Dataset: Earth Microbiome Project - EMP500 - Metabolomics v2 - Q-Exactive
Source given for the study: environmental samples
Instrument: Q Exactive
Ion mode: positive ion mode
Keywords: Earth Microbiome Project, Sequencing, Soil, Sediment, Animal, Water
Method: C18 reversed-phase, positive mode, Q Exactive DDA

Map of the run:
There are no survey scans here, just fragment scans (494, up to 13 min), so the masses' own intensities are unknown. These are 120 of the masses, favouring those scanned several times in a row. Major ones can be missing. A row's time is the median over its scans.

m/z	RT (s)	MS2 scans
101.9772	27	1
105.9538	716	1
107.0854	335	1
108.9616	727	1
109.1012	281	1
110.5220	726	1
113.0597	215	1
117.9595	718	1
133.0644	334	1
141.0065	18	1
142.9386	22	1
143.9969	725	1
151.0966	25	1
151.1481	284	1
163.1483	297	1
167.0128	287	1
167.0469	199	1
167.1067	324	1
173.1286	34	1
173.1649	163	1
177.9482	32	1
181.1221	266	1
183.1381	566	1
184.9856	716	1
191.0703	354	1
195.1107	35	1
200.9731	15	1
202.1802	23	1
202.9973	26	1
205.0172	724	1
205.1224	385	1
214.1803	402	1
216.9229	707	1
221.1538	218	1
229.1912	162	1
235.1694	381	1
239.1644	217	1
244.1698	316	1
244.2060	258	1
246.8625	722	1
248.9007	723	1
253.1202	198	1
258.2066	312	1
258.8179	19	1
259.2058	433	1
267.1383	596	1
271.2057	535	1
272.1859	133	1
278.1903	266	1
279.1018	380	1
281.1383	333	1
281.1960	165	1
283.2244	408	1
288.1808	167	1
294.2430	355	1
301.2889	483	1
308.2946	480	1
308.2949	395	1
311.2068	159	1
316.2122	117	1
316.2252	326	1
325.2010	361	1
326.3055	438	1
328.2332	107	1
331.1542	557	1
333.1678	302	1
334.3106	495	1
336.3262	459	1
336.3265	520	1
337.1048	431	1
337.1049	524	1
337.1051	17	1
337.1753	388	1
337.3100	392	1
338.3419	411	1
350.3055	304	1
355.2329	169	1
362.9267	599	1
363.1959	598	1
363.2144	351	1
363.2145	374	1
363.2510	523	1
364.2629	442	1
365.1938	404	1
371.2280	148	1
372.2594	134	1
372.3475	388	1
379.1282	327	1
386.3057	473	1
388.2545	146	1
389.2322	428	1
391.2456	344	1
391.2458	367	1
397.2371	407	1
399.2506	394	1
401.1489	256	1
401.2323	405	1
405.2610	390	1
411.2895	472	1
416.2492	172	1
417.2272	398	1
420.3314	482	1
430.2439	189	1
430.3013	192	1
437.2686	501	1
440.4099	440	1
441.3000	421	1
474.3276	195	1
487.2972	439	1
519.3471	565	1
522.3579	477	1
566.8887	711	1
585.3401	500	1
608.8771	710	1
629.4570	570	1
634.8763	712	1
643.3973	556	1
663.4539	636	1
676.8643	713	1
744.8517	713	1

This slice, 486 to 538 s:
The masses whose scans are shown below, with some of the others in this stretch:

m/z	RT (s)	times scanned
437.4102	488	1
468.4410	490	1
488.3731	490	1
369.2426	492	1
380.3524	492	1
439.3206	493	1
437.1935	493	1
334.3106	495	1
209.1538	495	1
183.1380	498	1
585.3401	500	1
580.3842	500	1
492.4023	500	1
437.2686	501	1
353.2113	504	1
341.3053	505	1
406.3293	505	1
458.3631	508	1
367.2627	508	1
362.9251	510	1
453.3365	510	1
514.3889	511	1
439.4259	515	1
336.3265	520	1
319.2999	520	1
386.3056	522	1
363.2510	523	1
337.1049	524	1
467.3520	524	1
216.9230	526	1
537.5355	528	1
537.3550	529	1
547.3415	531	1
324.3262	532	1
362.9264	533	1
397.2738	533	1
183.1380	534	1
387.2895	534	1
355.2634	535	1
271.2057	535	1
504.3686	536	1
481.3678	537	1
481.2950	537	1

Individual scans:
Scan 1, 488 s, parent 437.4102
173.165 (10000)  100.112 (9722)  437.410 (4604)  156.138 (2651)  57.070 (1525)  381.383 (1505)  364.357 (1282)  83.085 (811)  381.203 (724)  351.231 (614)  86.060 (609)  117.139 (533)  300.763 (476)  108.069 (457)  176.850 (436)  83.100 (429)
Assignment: Tentative composition C27H53N2O2+.
Chance of each structure for C27H52N2O2 [M+H]+: N-[1-(2-ethylmorpholin-2-yl)propyl]octadec-9-enamide, CCCCCCCCC=CCCCCCCCC(=O)NC(CC)C1(CC)CNCCO1, p=0.11 | N-[3-(2-ethylmorpholin-2-yl)propyl]octadec-9-enamide, CCCCCCCCC=CCCCCCCCC(=O)NCCCC1(CC)CNCCO1, p=0.08 | other, p=0.81
Peaks: m/z 437.410 C27H53N2O2+ precursor | m/z 381.383 C24H49N2O+ loss of C3H4O | m/z 364.357 C24H46NO+ loss of C3H7NO | m/z 173.165 C9H21N2O+ | m/z 156.138 C9H18NO+ | m/z 117.139 C6H17N2+ | m/z 100.112 C6H14N+ | m/z 86.060 C4H8NO+ | m/z 83.085 C6H11+ | m/z 57.070 C4H9+

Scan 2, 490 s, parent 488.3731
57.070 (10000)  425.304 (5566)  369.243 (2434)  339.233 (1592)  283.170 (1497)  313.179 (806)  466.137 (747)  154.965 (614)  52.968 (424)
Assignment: C30H50NO4+; most likely C30H46O4 as [M+NH4]+. No structure assigned. Likely class: Benzene and substituted derivatives.
Peaks: m/z 425.304 C28H41O3+ | m/z 57.070 C4H9+

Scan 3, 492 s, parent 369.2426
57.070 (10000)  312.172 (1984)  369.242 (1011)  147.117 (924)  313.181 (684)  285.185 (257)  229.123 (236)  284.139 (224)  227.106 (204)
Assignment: Tentative composition C24H33O3+.
Peaks: m/z 369.242 C24H33O3+ precursor | m/z 313.181 C20H25O3+ loss of C4H8 | m/z 312.172 C20H24O3+• | m/z 147.117 C11H15+ | m/z 57.070 C4H9+

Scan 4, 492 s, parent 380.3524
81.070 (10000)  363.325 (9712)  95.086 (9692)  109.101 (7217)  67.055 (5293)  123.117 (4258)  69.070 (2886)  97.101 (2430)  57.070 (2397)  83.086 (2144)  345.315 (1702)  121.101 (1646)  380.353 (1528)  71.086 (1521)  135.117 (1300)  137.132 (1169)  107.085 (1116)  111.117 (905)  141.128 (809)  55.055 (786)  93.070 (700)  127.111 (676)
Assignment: C24H46NO2+; most likely C24H42O2 as [M+NH4]+. No structure assigned.
Peaks: m/z 380.353 C24H46NO2+ precursor | m/z 363.325 C24H43O2+ loss of NH3 | m/z 345.315 C24H41O+ loss of H2O + NH3 | m/z 141.128 C9H17O+ | m/z 137.132 C10H17+ | m/z 135.117 C10H15+ | m/z 127.111 C8H15O+ | m/z 123.117 C9H15+ | m/z 121.101 C9H13+ | m/z 111.117 C8H15+ | m/z 109.101 C8H13+ | m/z 107.085 C8H11+ | m/z 97.101 C7H13+ | m/z 95.086 C7H11+ | m/z 93.070 C7H9+ | m/z 83.086 C6H11+ | m/z 81.070 C6H9+ | m/z 71.086 C5H11+ | m/z 69.070 C5H9+ | m/z 67.055 C5H7+ | m/z 57.070 C4H9+ | m/z 55.055 C4H7+

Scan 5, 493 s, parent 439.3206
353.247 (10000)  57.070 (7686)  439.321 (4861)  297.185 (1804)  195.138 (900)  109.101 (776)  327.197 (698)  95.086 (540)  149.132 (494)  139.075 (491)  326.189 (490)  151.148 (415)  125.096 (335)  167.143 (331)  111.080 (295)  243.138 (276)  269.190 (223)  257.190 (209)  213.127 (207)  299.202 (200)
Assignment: Ion formula C29H43O3+; adduct and structure open.
Peaks: m/z 439.321 C29H43O3+ precursor | m/z 353.247 C24H33O2+ loss of C5H10O | m/z 327.197 C21H27O3+ | m/z 297.185 C20H25O2+ | m/z 195.138 C12H19O2+ | m/z 151.148 C11H19+ | m/z 149.132 C11H17+ | m/z 139.075 C8H11O2+ | m/z 109.101 C8H13+ | m/z 95.086 C7H11+ | m/z 57.070 C4H9+

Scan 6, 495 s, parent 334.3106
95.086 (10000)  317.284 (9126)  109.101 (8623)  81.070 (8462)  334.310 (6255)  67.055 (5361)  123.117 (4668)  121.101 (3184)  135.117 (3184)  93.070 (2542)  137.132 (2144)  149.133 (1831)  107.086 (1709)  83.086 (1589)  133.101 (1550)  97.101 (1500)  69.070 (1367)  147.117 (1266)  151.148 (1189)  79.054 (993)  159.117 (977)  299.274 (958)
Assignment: Ion formula C22H40NO+; adduct and structure open. Likely class: Fatty Acyls.
Peaks: m/z 334.310 C22H40NO+ precursor | m/z 317.284 C22H37O+ loss of NH3 | m/z 299.274 C22H35+ loss of H2O + NH3 | m/z 159.117 C12H15+ | m/z 151.148 C11H19+ | m/z 149.133 C11H17+ | m/z 147.117 C11H15+ | m/z 137.132 C10H17+ | m/z 135.117 C10H15+ | m/z 133.101 C10H13+ | m/z 123.117 C9H15+ | m/z 121.101 C9H13+ | m/z 109.101 C8H13+ | m/z 107.086 C8H11+ | m/z 97.101 C7H13+ | m/z 95.086 C7H11+ | m/z 93.070 C7H9+ | m/z 83.086 C6H11+ | m/z 81.070 C6H9+ | m/z 79.054 C6H7+ | m/z 69.070 C5H9+ | m/z 67.055 C5H7+

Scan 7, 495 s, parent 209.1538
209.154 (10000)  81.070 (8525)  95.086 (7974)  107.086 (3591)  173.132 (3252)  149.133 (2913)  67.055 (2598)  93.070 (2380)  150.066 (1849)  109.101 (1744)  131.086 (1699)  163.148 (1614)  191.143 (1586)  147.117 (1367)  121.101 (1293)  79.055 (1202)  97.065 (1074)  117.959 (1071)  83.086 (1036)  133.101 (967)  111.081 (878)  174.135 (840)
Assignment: Ion formula C13H21O2+; adduct and structure open.
Peaks: m/z 209.154 C13H21O2+ precursor | m/z 191.143 C13H19O+ loss of H2O | m/z 173.132 C13H17+ loss of 2 H2O | m/z 163.148 C12H19+ loss of CH2O2 | m/z 149.133 C11H17+ loss of C2H4O2 | m/z 147.117 C11H15+ loss of C2H6O2 | m/z 133.101 C10H13+ loss of C3H8O2 | m/z 131.086 C10H11+ | m/z 121.101 C9H13+ loss of C4H8O2 | m/z 111.081 C7H11O+ loss of C6H10O | m/z 109.101 C8H13+ | m/z 107.086 C8H11+ | m/z 97.065 C6H9O+ | m/z 95.086 C7H11+ | m/z 93.070 C7H9+ | m/z 83.086 C6H11+ | m/z 81.070 C6H9+ | m/z 79.055 C6H7+ | m/z 67.055 C5H7+

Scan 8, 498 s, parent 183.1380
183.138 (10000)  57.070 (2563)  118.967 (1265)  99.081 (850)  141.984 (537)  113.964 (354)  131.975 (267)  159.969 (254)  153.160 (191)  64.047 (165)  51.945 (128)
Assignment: Ion formula C11H19O2+; adduct and structure open.
Peaks: m/z 183.138 C11H19O2+ precursor | m/z 99.081 C6H11O+ loss of C5H8O | m/z 57.070 C4H9+

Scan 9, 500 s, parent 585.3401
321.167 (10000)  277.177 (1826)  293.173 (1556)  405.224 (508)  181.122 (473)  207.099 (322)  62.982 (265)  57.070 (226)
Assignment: Tentative composition C32H50NaO8+.
Peaks: m/z 405.224 C21H34NaO6+ | m/z 321.167 C16H26NaO5+ | m/z 293.173 C15H26NaO4+ | m/z 277.177 C15H26NaO3+ | m/z 181.122 C11H17O2+

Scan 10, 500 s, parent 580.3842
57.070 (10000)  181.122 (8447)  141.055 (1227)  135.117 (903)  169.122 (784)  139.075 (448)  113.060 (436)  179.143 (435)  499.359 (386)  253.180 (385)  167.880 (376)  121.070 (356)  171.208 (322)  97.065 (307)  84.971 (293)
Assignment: Tentative composition C32H54NO8+. This ion alone may not settle the call.
Peaks: m/z 181.122 C11H17O2+ | m/z 179.143 C12H19O+ | m/z 169.122 C10H17O2+ | m/z 141.055 C7H9O3+ | m/z 139.075 C8H11O2+ | m/z 135.117 C10H15+ | m/z 113.060 C6H9O2+ | m/z 57.070 C4H9+

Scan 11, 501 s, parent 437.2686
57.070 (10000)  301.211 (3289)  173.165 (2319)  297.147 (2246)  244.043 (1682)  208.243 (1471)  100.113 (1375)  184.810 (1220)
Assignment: Small ions: 173.165 C9H21N2O+, 100.113 C6H14N+. No formula scored well. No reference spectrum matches.

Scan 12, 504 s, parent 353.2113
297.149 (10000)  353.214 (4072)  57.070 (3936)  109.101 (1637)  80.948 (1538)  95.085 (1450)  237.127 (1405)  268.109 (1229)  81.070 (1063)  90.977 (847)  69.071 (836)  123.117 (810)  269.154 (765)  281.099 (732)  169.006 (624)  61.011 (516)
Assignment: Tentative composition C23H29O3+.
Peaks: m/z 353.214 C23H29O3+ precursor | m/z 297.149 C19H21O3+ loss of C4H8 | m/z 269.154 C18H21O2+ loss of C5H8O | m/z 268.109 C17H16O3+• | m/z 237.127 C17H17O+ | m/z 123.117 C9H15+ | m/z 109.101 C8H13+ | m/z 95.085 C7H11+ | m/z 81.070 C6H9+ | m/z 69.071 C5H9+ | m/z 57.070 C4H9+

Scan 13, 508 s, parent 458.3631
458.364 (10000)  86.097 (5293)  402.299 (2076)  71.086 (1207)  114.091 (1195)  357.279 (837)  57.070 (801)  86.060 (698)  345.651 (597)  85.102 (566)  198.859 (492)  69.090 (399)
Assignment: Ion formula C29H48NO3+; adduct and structure open.
Peaks: m/z 458.364 C29H48NO3+ precursor | m/z 402.299 C25H40NO3+ loss of C4H8 | m/z 357.279 C24H37O2+ | m/z 114.091 C6H12NO+ | m/z 86.097 C5H12N+ | m/z 86.060 C4H8NO+ | m/z 85.102 C6H13+ | m/z 71.086 C5H11+ | m/z 57.070 C4H9+

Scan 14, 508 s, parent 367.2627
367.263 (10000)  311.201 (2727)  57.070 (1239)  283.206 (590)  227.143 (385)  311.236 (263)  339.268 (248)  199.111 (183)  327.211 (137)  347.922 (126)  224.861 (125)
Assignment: Tentative composition C25H35O2+.
Peaks: m/z 367.263 C25H35O2+ precursor | m/z 339.268 C24H35O+ loss of CO | m/z 311.201 C21H27O2+ loss of C4H8 | m/z 283.206 C20H27O+ loss of C5H8O | m/z 227.143 C16H19O+ | m/z 57.070 C4H9+

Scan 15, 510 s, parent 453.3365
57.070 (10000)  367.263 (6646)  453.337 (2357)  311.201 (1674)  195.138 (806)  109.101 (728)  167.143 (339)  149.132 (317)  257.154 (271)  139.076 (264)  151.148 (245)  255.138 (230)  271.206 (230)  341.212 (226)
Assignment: Ion formula C30H45O3+; adduct and structure open.
Peaks: m/z 453.337 C30H45O3+ precursor | m/z 367.263 C25H35O2+ loss of C5H10O | m/z 311.201 C21H27O2+ | m/z 195.138 C12H19O2+ | m/z 109.101 C8H13+ | m/z 57.070 C4H9+

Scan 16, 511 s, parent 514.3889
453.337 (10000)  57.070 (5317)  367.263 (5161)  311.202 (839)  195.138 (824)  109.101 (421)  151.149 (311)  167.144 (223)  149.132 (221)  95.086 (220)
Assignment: Ion formula C32H52NO4+; adduct and structure open.
Peaks: m/z 453.337 C30H45O3+ loss of C2H7NO | m/z 367.263 C25H35O2+ | m/z 195.138 C12H19O2+ | m/z 109.101 C8H13+ | m/z 57.070 C4H9+

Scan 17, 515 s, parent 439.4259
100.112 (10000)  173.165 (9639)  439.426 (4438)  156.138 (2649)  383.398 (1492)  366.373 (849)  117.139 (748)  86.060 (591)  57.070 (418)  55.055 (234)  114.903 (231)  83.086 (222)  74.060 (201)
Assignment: C27H55N2O2+; most likely C27H54N2O2 as [M+H]+. No structure assigned. Likely class: Carboxylic acids and derivatives.
Chance of each structure for C27H54N2O2 [M+H]+: CCCCCCCCCCCCCCCCCC(=O)NCCCCCCNC(=O)CC (in silico), p=0.18 | other, p=0.82
Peaks: m/z 439.426 C27H55N2O2+ precursor | m/z 366.373 C24H48NO+ loss of C3H7NO | m/z 173.165 C9H21N2O+ | m/z 156.138 C9H18NO+ | m/z 117.139 C6H17N2+ | m/z 100.112 C6H14N+ | m/z 86.060 C4H8NO+ | m/z 57.070 C4H9+

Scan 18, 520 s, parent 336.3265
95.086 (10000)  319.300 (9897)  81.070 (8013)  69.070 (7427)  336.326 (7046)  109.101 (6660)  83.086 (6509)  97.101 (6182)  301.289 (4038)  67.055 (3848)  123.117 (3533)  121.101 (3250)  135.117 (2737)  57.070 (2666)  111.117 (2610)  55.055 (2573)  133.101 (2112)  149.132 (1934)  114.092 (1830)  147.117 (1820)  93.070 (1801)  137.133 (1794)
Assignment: Tentatively the lipid FA 22:2 amide (C22H41NO, [M+H]+).
Peaks: m/z 336.326 C22H42NO+ precursor | m/z 319.300 C22H39O+ loss of NH3 | m/z 301.289 C22H37+ loss of H2O + NH3 | m/z 149.132 C11H17+ | m/z 147.117 C11H15+ | m/z 137.133 C10H17+ | m/z 135.117 C10H15+ | m/z 133.101 C10H13+ | m/z 123.117 C9H15+ | m/z 121.101 C9H13+ | m/z 114.092 C6H12NO+ | m/z 111.117 C8H15+ | m/z 109.101 C8H13+ | m/z 97.101 C7H13+ | m/z 95.086 C7H11+ | m/z 93.070 C7H9+ | m/z 83.086 C6H11+ | m/z 81.070 C6H9+ | m/z 69.070 C5H9+ | m/z 67.055 C5H7+ | m/z 57.070 C4H9+ | m/z 55.055 C4H7+

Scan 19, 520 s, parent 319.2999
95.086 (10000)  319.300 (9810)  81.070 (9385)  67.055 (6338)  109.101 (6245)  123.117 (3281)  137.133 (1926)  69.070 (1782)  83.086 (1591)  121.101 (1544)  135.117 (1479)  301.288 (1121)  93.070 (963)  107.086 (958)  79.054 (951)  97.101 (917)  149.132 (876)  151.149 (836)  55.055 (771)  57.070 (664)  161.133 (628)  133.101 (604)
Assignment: Elutes with scan 18, and the two masses fit one molecule, C22H41NO, as [M+H]+ there and [M+H-NH3]+ here. So this ion is probably C22H39O+.
Peaks: m/z 319.300 C22H39O+ precursor | m/z 301.288 C22H37+ loss of H2O | m/z 161.133 C12H17+ | m/z 151.149 C11H19+ | m/z 149.132 C11H17+ | m/z 137.133 C10H17+ | m/z 135.117 C10H15+ | m/z 133.101 C10H13+ | m/z 123.117 C9H15+ | m/z 121.101 C9H13+ | m/z 109.101 C8H13+ | m/z 107.086 C8H11+ | m/z 97.101 C7H13+ | m/z 95.086 C7H11+ | m/z 93.070 C7H9+ | m/z 83.086 C6H11+ | m/z 81.070 C6H9+ | m/z 79.054 C6H7+ | m/z 69.070 C5H9+ | m/z 67.055 C5H7+ | m/z 57.070 C4H9+ | m/z 55.055 C4H7+

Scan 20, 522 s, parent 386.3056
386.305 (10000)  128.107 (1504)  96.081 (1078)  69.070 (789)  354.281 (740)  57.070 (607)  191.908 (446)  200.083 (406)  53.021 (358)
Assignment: Tentative composition C25H40NO2+.
Peaks: m/z 386.305 C25H40NO2+ precursor | m/z 200.083 C13H12O2+• | m/z 128.107 C7H14NO+ | m/z 96.081 C6H10N+ | m/z 69.070 C5H9+ | m/z 57.070 C4H9+

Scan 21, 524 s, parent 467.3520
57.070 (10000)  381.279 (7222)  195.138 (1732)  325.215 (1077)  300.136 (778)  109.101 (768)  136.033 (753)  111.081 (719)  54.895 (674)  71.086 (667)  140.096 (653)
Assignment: Tentative composition C31H47O3+.
Peaks: m/z 381.279 C26H37O2+ loss of C5H10O | m/z 325.215 C22H29O2+ | m/z 195.138 C12H19O2+ | m/z 111.081 C7H11O+ | m/z 109.101 C8H13+ | m/z 71.086 C5H11+ | m/z 57.070 C4H9+

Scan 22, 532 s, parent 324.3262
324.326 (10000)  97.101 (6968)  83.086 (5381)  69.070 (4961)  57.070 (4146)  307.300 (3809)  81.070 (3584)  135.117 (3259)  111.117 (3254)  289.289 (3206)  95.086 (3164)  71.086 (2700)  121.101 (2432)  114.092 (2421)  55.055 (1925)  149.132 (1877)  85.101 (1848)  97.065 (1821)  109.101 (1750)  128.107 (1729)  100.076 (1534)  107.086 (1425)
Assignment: Probably FA 21:1 amide, C21H41NO, as [M+H]+.
Peaks: m/z 324.326 C21H42NO+ precursor | m/z 307.300 C21H39O+ loss of NH3 | m/z 289.289 C21H37+ loss of H2O + NH3 | m/z 149.132 C11H17+ | m/z 135.117 C10H15+ | m/z 128.107 C7H14NO+ | m/z 121.101 C9H13+ | m/z 114.092 C6H12NO+ | m/z 111.117 C8H15+ | m/z 109.101 C8H13+ | m/z 107.086 C8H11+ | m/z 100.076 C5H10NO+ | m/z 97.101 C7H13+ | m/z 97.065 C6H9O+ | m/z 95.086 C7H11+ | m/z 85.101 C6H13+ | m/z 83.086 C6H11+ | m/z 81.070 C6H9+ | m/z 71.086 C5H11+ | m/z 69.070 C5H9+ | m/z 57.070 C4H9+ | m/z 55.055 C4H7+

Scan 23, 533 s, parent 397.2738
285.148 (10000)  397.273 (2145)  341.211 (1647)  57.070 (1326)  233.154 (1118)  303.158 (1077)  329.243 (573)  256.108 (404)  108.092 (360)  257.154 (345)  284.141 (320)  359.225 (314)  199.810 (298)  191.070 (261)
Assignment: Ion formula C26H37O3+; adduct and structure open.
Peaks: m/z 397.273 C26H37O3+ precursor | m/z 341.211 C22H29O3+ loss of C4H8 | m/z 285.148 C18H21O3+ | m/z 233.154 C15H21O2+ | m/z 57.070 C4H9+

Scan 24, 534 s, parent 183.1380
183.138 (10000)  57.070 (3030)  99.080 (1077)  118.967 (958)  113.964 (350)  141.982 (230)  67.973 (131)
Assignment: Ion formula C11H19O2+; adduct and structure open.
Peaks: m/z 183.138 C11H19O2+ precursor | m/z 99.080 C6H11O+ loss of C5H8O | m/z 57.070 C4H9+

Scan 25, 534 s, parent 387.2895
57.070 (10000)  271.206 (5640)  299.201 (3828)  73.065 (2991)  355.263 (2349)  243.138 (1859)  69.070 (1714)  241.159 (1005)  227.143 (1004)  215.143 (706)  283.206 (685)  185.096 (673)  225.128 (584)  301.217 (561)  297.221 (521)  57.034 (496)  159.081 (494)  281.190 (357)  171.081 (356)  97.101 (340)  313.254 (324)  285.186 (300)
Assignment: Tentative composition C25H39O3+.
Peaks: m/z 355.263 C24H35O2+ loss of CH4O | m/z 299.201 C20H27O2+ loss of C5H12O | m/z 297.221 C21H29O+ loss of C4H10O2 | m/z 283.206 C20H27O+ | m/z 271.206 C19H27O+ | m/z 243.138 C16H19O2+ | m/z 241.159 C17H21O+ | m/z 227.143 C16H19O+ | m/z 215.143 C15H19O+ | m/z 185.096 C13H13O+ | m/z 159.081 C11H11O+ | m/z 73.065 C4H9O+ | m/z 69.070 C5H9+ | m/z 57.070 C4H9+ | m/z 57.034 C3H5O+

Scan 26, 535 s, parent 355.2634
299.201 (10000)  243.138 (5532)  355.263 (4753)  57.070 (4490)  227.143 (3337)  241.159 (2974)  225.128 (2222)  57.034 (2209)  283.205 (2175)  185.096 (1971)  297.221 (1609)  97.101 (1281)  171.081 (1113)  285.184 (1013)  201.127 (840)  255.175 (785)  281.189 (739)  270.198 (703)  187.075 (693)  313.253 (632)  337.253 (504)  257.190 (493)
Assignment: Ion formula C24H35O2+; adduct and structure open.
Peaks: m/z 355.263 C24H35O2+ precursor | m/z 337.253 C24H33O+ loss of H2O | m/z 313.253 C22H33O+ loss of C2H2O | m/z 299.201 C20H27O2+ loss of C4H8 | m/z 297.221 C21H29O+ loss of C3H6O | m/z 285.184 C19H25O2+ loss of C5H10 | m/z 283.205 C20H27O+ loss of C4H8O | m/z 257.190 C18H25O+ loss of C6H10O | m/z 255.175 C18H23O+ | m/z 243.138 C16H19O2+ | m/z 241.159 C17H21O+ | m/z 227.143 C16H19O+ | m/z 225.128 C16H17O+ | m/z 201.127 C14H17O+ | m/z 187.075 C12H11O2+ | m/z 185.096 C13H13O+ | m/z 171.081 C12H11O+ | m/z 97.101 C7H13+ | m/z 57.070 C4H9+ | m/z 57.034 C3H5O+

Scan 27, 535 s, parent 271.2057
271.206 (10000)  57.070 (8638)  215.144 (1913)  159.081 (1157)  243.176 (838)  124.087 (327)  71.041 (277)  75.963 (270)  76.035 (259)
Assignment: Ion formula C19H27O+; adduct and structure open.
Peaks: m/z 271.206 C19H27O+ precursor | m/z 215.144 C15H19O+ loss of C4H8 | m/z 159.081 C11H11O+ | m/z 57.070 C4H9+

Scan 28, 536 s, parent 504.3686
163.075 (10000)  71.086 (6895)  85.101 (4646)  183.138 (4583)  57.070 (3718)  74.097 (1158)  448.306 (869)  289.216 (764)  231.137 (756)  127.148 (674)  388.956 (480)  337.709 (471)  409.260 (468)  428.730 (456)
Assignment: Ion formula C30H50NO5+; adduct and structure open.
Peaks: m/z 448.306 C26H42NO5+ loss of C4H8 | m/z 289.216 C19H29O2+ | m/z 231.137 C15H19O2+ | m/z 183.138 C11H19O2+ | m/z 163.075 C10H11O2+ | m/z 127.148 C9H19+ | m/z 85.101 C6H13+ | m/z 74.097 C4H12N+ | m/z 71.086 C5H11+ | m/z 57.070 C4H9+

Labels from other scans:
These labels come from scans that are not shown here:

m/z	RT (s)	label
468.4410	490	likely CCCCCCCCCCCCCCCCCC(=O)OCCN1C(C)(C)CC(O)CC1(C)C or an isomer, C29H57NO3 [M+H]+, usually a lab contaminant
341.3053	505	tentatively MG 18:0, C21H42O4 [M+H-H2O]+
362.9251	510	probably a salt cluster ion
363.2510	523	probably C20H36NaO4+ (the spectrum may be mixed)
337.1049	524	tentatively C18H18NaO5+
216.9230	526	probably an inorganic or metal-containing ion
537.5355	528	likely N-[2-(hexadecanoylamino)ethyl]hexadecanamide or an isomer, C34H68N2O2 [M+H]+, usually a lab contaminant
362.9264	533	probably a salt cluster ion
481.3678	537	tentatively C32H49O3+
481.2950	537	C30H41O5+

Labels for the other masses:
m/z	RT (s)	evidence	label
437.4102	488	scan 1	tentatively C27H53N2O2+
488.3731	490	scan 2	probably C30H46O4 [M+NH4]+
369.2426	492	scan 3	tentatively C24H33O3+
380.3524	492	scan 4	probably C24H42O2 [M+NH4]+
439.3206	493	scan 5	C29H43O3+
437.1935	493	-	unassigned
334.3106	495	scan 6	C22H40NO+
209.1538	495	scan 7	C13H21O2+
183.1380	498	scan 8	C11H19O2+
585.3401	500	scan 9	tentatively C32H50NaO8+
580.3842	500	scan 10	tentatively C32H54NO8+
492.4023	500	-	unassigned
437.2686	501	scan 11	unassigned
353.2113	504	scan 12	tentatively C23H29O3+
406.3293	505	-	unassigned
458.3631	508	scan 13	C29H48NO3+
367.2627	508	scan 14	tentatively C25H35O2+
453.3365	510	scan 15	C30H45O3+
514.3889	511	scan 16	C32H52NO4+
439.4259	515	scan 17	probably C27H54N2O2 [M+H]+
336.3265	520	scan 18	tentatively FA 22:2 amide, C22H41NO [M+H]+, usually a lab contaminant
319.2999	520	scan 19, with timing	probably [M+H-NH3]+ of the molecule that gives 336.3265 (tentatively FA 22:2 amide), usually a lab contaminant
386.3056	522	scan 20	tentatively C25H40NO2+
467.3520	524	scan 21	tentatively C31H47O3+
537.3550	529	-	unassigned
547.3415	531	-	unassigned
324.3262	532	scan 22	likely FA 21:1 amide, C21H41NO [M+H]+
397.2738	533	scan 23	C26H37O3+
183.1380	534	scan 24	C11H19O2+
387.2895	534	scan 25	tentatively C25H39O3+
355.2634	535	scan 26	C24H35O2+
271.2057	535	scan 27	C19H27O+
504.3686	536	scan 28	C30H50NO5+

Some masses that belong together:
- At 520 s, 2 masses probably come from one molecule, tentatively FA 22:2 amide (C22H41NO), usually a lab contaminant: 336.3265 [M+H]+ and 319.2999 [M+H-NH3]+.